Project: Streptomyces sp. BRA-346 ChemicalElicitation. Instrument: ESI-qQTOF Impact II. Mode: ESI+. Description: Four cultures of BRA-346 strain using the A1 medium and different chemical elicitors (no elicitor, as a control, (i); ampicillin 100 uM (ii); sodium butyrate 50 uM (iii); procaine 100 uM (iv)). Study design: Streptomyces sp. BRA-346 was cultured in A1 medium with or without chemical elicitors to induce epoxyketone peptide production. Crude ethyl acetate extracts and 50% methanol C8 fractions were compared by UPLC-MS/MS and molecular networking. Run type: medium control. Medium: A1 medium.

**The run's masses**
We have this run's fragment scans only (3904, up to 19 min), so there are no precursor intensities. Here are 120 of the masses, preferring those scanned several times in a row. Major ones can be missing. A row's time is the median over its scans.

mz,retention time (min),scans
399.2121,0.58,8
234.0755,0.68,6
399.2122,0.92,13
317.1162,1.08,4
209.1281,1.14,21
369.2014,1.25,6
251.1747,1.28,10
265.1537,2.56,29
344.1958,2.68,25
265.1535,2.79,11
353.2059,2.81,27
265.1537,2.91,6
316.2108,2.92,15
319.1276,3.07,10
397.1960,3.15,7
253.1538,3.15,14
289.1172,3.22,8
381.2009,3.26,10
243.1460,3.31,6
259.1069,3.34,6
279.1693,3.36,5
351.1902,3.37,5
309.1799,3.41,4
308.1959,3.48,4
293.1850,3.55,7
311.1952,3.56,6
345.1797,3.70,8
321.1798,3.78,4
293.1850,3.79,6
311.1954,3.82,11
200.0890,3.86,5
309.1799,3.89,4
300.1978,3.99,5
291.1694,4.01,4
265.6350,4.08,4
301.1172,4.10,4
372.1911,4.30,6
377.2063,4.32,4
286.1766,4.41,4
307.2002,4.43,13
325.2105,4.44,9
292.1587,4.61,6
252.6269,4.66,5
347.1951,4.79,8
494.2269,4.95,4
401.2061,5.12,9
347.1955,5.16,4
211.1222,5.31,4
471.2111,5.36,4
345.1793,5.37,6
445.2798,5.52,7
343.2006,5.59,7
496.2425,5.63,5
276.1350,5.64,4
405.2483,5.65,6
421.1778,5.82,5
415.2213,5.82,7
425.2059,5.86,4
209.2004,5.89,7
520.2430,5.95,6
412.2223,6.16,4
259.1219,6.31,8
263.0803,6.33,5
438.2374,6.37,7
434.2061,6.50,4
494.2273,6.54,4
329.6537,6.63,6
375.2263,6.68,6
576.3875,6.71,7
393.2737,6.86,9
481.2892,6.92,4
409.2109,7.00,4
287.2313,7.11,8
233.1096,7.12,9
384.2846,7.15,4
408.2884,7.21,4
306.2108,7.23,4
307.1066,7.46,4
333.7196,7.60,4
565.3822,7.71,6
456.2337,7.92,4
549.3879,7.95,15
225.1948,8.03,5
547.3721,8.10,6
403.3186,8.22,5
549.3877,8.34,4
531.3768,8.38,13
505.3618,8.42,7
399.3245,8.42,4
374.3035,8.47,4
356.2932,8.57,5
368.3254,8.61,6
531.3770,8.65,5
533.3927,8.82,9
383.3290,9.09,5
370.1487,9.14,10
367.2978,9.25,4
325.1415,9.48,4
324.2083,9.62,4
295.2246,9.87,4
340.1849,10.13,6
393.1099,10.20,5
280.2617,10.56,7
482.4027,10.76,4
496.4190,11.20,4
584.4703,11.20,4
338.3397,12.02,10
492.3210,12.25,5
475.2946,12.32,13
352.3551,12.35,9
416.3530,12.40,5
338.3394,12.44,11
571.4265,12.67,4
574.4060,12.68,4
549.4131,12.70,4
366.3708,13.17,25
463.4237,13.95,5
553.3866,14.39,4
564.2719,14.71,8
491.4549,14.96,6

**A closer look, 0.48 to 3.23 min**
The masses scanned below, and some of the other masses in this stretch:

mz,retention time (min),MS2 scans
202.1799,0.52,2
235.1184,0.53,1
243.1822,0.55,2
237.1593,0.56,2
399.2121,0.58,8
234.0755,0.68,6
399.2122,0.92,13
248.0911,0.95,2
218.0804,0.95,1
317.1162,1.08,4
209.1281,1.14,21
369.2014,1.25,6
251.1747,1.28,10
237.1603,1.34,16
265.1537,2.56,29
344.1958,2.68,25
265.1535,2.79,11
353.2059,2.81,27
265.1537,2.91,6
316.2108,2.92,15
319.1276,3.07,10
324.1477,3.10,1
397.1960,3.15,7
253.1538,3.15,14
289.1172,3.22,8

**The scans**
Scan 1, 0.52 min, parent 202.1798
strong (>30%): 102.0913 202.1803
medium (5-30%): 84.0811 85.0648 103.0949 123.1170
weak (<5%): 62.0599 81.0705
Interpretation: 4-Hydroxy-1-(2-hydroxyethyl)-2,2,6,6-tetramethylpiperidine, C11H23NO2, [M+H]+, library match (level 2). SMILES CC1(C)CC(O)CC(C)(C)N1CCO.
Peak assignments: 81.0705 C6H9+; 84.0811 C5H10N+ tetrahydropyridinium (piperidine type); 85.0648 C5H9O+; 102.0913 C5H12NO+; 123.1170 C9H15+; 202.1803 precursor

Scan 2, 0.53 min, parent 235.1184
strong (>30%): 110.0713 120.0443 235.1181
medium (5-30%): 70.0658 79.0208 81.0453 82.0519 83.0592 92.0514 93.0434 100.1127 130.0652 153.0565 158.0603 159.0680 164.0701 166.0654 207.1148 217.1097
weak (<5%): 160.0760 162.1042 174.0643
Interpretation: [M+H]+ of C11H14N4O2, probably Cyclo(his-pro), O=C1C(Cc2cnc[nH]2)N=C(O)C2CCCN12.
Peak assignments: 70.0658 C4H8N+ pyrrolinium (proline/pyrrolidine immonium); 81.0453 C4H5N2+ (*Cc1cnc[nH]1); 83.0592 C4H7N2+ (*Cc1cnc[nH]1); 93.0434 C5H5N2+; 110.0713 C5H8N3+ histidine immonium; 130.0652 C9H8N+; 158.0603 C10H8NO+ loss of CH7N3O; 160.0760 C10H10NO+ loss of CH5N3O; 164.0701 C9H10NO2+ loss of C2H5N3; 174.0643 C9H8N3O+ loss of C2H7NO; 235.1181 precursor
Ranked candidates for C11H14N4O2 [M+H]+: Cyclo(his-pro), O=C1C(Cc2cnc[nH]2)N=C(O)C2CCCN12, p=0.75; other, p=0.25

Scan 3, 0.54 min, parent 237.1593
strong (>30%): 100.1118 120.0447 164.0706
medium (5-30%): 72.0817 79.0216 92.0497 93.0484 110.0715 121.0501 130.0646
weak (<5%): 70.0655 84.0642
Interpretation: Level 2: Procaine | C13H20N2O2 | [M+H]+ | CCN(CC)CCOC(=O)c1ccc(N)cc1.
Peak assignments: 92.0497 C6H6N+; 100.1118 C6H14N+; 164.0706 C9H10NO2+ (*CCOC(=O)c1ccc(N)cc1)

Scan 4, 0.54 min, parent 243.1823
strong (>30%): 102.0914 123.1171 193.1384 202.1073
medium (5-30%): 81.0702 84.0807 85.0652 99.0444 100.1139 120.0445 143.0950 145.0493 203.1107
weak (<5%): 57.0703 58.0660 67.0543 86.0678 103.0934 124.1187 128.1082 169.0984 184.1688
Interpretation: Fragments with one fitting formula: 123.1171 C9H15+, 102.0914 C5H12NO+, 84.0807 C5H10N+, 81.0702 C6H9+. Formula: undetermined. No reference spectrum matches.

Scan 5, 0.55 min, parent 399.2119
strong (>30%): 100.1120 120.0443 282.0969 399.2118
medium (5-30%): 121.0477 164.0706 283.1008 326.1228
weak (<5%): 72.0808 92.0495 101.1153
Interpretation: Tentatively CCN(CC)CCOC(=O)c1ccc(NC2OC(CO)C(O)C(O)C2O)cc1 (C19H30N2O7, [M+H]+).
Peak assignments: 100.1120 C6H14N+; 164.0706 C9H10NO2+; 282.0969 C13H16NO6+; 326.1228 C15H20NO7+ loss of C4H11N; 399.2118 precursor
Ranked candidates for C19H30N2O7 [M+H]+: CCN(CC)CCOC(=O)c1ccc(NC2OC(CO)C(O)C(O)C2O)cc1, p=0.68; other, p=0.32

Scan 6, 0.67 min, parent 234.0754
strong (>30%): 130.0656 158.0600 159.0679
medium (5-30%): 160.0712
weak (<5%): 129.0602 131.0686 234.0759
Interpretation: Likely formula C12H11NO4 ([M+H]+, ion C12H12NO4+).
Peak assignments: 130.0656 C9H8N+; 158.0600 C10H8NO+ loss of C2H4O3; 234.0759 precursor

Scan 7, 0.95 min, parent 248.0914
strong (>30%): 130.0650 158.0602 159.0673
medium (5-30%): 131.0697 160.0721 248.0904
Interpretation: Likely formula C13H13NO4 ([M+H]+, ion C13H14NO4+).
Peak assignments: 130.0650 C9H8N+; 158.0602 C10H8NO+ loss of C3H6O3; 248.0904 precursor
Ranked candidates for C13H13NO4 [M+H]+: methyl 2,3-dihydroxy-3-quinolin-4-ylpropanoate, COC(=O)C(O)C(O)c1ccnc2ccccc12, p=0.12; methyl 2,3-dihydroxy-3-quinolin-6-ylpropanoate, COC(=O)C(O)C(O)c1ccc2ncccc2c1, p=0.04; other, p=0.84

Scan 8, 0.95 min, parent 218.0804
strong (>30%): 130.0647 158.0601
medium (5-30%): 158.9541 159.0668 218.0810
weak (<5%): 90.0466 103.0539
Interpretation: Likely formula C12H11NO3 ([M+H]+, ion C12H12NO3+).
Peak assignments: 103.0539 C8H7+; 130.0647 C9H8N+ loss of C3H4O3; 158.0601 C10H8NO+ loss of C2H4O2; 218.0810 precursor

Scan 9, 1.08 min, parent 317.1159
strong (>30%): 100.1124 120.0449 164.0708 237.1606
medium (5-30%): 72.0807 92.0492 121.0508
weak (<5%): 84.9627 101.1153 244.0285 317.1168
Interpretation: Likely formula C13H20N2O5S ([M+H]+, ion C13H21N2O5S+).
Peak assignments: 72.0807 C4H10N+; 92.0492 C6H6N+; 100.1124 C6H14N+; 164.0708 C9H10NO2+; 317.1168 precursor
Ranked candidates for C13H20N2O5S [M+H]+: [4-[2-(diethylamino)ethoxycarbonyl]phenyl]sulfamic acid, CCN(CC)CCOC(=O)c1ccc(NS(=O)(=O)O)cc1, p=0.41; other, p=0.59

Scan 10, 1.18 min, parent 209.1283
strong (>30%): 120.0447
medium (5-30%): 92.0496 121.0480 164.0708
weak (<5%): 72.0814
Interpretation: The ion is C11H17N2O2+.
Peak assignments: 92.0496 C6H6N+; 164.0708 C9H10NO2+ loss of C2H7N

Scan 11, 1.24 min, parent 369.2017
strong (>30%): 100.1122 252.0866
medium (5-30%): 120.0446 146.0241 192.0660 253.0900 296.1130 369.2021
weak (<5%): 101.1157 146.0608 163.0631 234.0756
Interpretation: [M+H]+ of C18H28N2O6, probably CCN(CC)CCOC(=O)c1ccc(NC2OCC(O)C(O)C2O)cc1. Likely class: Benzene and substituted derivatives.
Peak assignments: 100.1122 C6H14N+ (*CCN(CC)CC); 192.0660 C10H10NO3+; 252.0866 C12H14NO5+ (*C(=O)c1ccc(NC2OCC(O)C(O)C2O)cc1); 296.1130 C14H18NO6+ (*CCOC(=O)c1ccc(NC2OCC(O)C(O)C2O)cc1); 369.2021 precursor
Ranked candidates for C18H28N2O6 [M+H]+: CCN(CC)CCOC(=O)c1ccc(NC2OCC(O)C(O)C2O)cc1, p=0.71; other, p=0.29

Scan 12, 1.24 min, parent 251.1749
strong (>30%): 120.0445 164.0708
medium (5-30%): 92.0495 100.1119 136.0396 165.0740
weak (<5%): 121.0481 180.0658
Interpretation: Likely formula C14H22N2O2 ([M+H]+, ion C14H23N2O2+).
Peak assignments: 92.0495 C6H6N+; 100.1119 C6H14N+; 136.0396 C7H6NO2+; 164.0708 C9H10NO2+ loss of C5H13N
Ranked candidates: naepaine, CCCCCNCCOC(=O)c1ccc(N)cc1 as [M+H]+, p=0.49; 2-(4-aminobenzoyl)oxyethyl-diethyl-methylazanium, CC[N+](C)(CC)CCOC(=O)c1ccc(N)cc1 as [M]+, p=0.12; CC[N+](C)(CC)CCOC(=O)c1cccc(N)c1 as [M]+ (in silico), p=0.04; other, p=0.35

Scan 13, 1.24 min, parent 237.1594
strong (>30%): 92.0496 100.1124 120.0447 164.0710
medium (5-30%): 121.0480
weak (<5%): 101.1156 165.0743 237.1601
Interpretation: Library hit: Procaine; C13H20N2O2; [M+H]+; c1(C(=O)OCCN(CC)CC)ccc(N)cc1.
Peak assignments: 92.0496 C6H6N+; 100.1124 C6H14N+; 164.0710 C9H10NO2+ (*CCOC(=O)c1ccc(N)cc1); 237.1601 precursor

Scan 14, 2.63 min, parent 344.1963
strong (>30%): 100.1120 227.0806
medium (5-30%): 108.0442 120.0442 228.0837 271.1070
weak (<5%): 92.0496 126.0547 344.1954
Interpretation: Likely formula C19H25N3O3 ([M+H]+, ion C19H26N3O3+).
Peak assignments: 100.1120 C6H14N+; 108.0442 C6H6NO+; 227.0806 C13H11N2O2+; 271.1070 C15H15N2O3+ loss of C4H11N; 344.1954 precursor

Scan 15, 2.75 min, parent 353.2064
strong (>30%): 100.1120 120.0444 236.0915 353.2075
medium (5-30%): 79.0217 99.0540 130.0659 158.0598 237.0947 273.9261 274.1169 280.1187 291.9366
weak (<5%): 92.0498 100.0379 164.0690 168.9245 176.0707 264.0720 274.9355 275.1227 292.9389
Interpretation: Likely formula C18H28N2O5 ([M+H]+, ion C18H29N2O5+). Likely class: Benzene and substituted derivatives.
Peak assignments: 99.0540 C4H7N2O+; 100.1120 C6H14N+; 158.0598 C10H8NO+; 164.0690 C9H10NO2+; 176.0707 C10H10NO2+; 236.0915 C12H14NO4+; 353.2075 precursor

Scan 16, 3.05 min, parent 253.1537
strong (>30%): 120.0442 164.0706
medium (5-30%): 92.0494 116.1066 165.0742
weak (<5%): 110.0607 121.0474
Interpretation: Likely formula C13H20N2O3 ([M+H]+, ion C13H21N2O3+).
Peak assignments: 92.0494 C6H6N+; 116.1066 C6H14NO+; 164.0706 C9H10NO2+ loss of C4H11NO
Ranked candidates for C13H20N2O3 [M+H]+: 2-(4-aminobenzoyl)oxy-N,N-diethylethanamine oxide, CC[N+]([O-])(CC)CCOC(=O)c1ccc(N)cc1 (in silico), p=0.07; 2-[ethyl(2-hydroxyethyl)amino]ethyl 4-aminobenzoate, CCN(CCO)CCOC(=O)c1ccc(N)cc1, p=0.04; other, p=0.89

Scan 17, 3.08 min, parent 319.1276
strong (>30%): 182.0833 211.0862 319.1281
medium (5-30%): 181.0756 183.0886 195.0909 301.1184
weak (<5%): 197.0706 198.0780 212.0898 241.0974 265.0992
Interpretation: Likely formula C16H18N2O5 ([M+H]+, ion C16H19N2O5+).
Peak assignments: 181.0756 C12H9N2+; 195.0909 C13H11N2+; 197.0706 C12H9N2O+; 211.0862 C13H11N2O+; 241.0974 C14H13N2O2+ loss of C2H6O3; 301.1184 C16H17N2O4+ loss of H2O; 319.1281 precursor
Ranked candidates for C16H18N2O5 [M+H]+: 1-(1H-benzo[f]benzimidazol-2-yl)pentane-1,2,3,4,5-pentol, OCC(O)C(O)C(O)C(O)c1nc2cc3ccccc3cc2[nH]1, p=0.15; 1-(1H-perimidin-2-yl)pentane-1,2,3,4,5-pentol, OCC(O)C(O)C(O)C(O)C1=Nc2cccc3cccc(c23)N1, p=0.13; 1-(9H-pyrido[3,4-b]indol-1-yl)pentane-1,2,3,4,5-pentol, OCC(O)C(O)C(O)C(O)c1nccc2c1[nH]c1ccccc12 (in silico), p=0.12; OCc1cc2c([nH]c3ccccc32)c(C(O)C(O)C(O)CO)n1, p=0.05; other, p=0.55

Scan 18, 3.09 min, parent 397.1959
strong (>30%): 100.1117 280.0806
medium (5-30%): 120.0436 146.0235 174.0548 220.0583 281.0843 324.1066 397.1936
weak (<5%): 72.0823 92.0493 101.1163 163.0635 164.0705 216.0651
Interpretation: Fragments with one fitting formula: 100.1117 C6H14N+. Candidate ion formulas, none certain: C19H29N2O7+ 0.22. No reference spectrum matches.

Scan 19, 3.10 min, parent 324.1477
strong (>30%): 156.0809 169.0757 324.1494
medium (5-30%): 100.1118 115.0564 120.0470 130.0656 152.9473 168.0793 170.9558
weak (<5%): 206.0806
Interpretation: Fragments with one fitting formula: 156.0809 C11H10N+, 130.0656 C9H8N+, 100.1118 C6H14N+. Formula: undetermined. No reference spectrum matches.

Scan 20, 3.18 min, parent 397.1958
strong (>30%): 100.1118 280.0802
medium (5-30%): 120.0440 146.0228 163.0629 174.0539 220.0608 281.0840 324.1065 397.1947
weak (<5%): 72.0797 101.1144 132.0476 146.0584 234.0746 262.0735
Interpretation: Fragments with one fitting formula: 100.1118 C6H14N+. Formula: undetermined. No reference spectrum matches.

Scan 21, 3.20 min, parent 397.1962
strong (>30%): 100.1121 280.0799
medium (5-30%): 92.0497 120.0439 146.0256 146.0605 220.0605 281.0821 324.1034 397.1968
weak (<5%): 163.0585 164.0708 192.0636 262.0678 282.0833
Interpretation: Fragments with one fitting formula: 100.1121 C6H14N+, 92.0497 C6H6N+. Formula: undetermined. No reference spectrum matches.

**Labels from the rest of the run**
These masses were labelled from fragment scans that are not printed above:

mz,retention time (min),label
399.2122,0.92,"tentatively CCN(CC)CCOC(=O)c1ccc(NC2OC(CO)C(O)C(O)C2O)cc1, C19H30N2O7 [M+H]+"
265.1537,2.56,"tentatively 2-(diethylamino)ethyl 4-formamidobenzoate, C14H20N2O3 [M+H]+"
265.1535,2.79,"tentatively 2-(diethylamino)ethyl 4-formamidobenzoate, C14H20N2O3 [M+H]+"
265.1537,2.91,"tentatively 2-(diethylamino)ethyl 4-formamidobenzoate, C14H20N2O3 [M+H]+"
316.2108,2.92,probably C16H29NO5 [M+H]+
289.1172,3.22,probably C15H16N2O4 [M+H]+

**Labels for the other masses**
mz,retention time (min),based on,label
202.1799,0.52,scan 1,"putatively 4-Hydroxy-1-(2-hydroxyethyl)-2,2,6,6-tetramethylpiperidine, C11H23NO2 [M+H]+, usually a lab contaminant"
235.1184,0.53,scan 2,"likely Cyclo(his-pro), C11H14N4O2 [M+H]+"
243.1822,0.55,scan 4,unlabelled
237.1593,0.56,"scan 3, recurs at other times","putatively Procaine, C13H20N2O2 [M+H]+ (perhaps background, or a peak's tail)"
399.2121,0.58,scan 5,"tentatively CCN(CC)CCOC(=O)c1ccc(NC2OC(CO)C(O)C(O)C2O)cc1, C19H30N2O7 [M+H]+"
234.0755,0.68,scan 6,probably C12H11NO4 [M+H]+
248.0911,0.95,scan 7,probably C13H13NO4 [M+H]+
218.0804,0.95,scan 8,probably C12H11NO3 [M+H]+
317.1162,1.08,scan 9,probably C13H20N2O5S [M+H]+
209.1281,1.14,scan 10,C11H17N2O2+
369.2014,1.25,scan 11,"likely CCN(CC)CCOC(=O)c1ccc(NC2OCC(O)C(O)C2O)cc1, C18H28N2O6 [M+H]+"
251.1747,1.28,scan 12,probably C14H22N2O2 [M+H]+
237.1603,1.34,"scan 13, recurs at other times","putatively Procaine, C13H20N2O2 [M+H]+ (perhaps background, or a peak's tail)"
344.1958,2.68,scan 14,probably C19H25N3O3 [M+H]+
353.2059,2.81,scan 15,probably C18H28N2O5 [M+H]+
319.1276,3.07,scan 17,probably C16H18N2O5 [M+H]+
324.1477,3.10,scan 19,unlabelled
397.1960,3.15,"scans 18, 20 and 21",unlabelled
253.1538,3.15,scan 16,probably C13H20N2O3 [M+H]+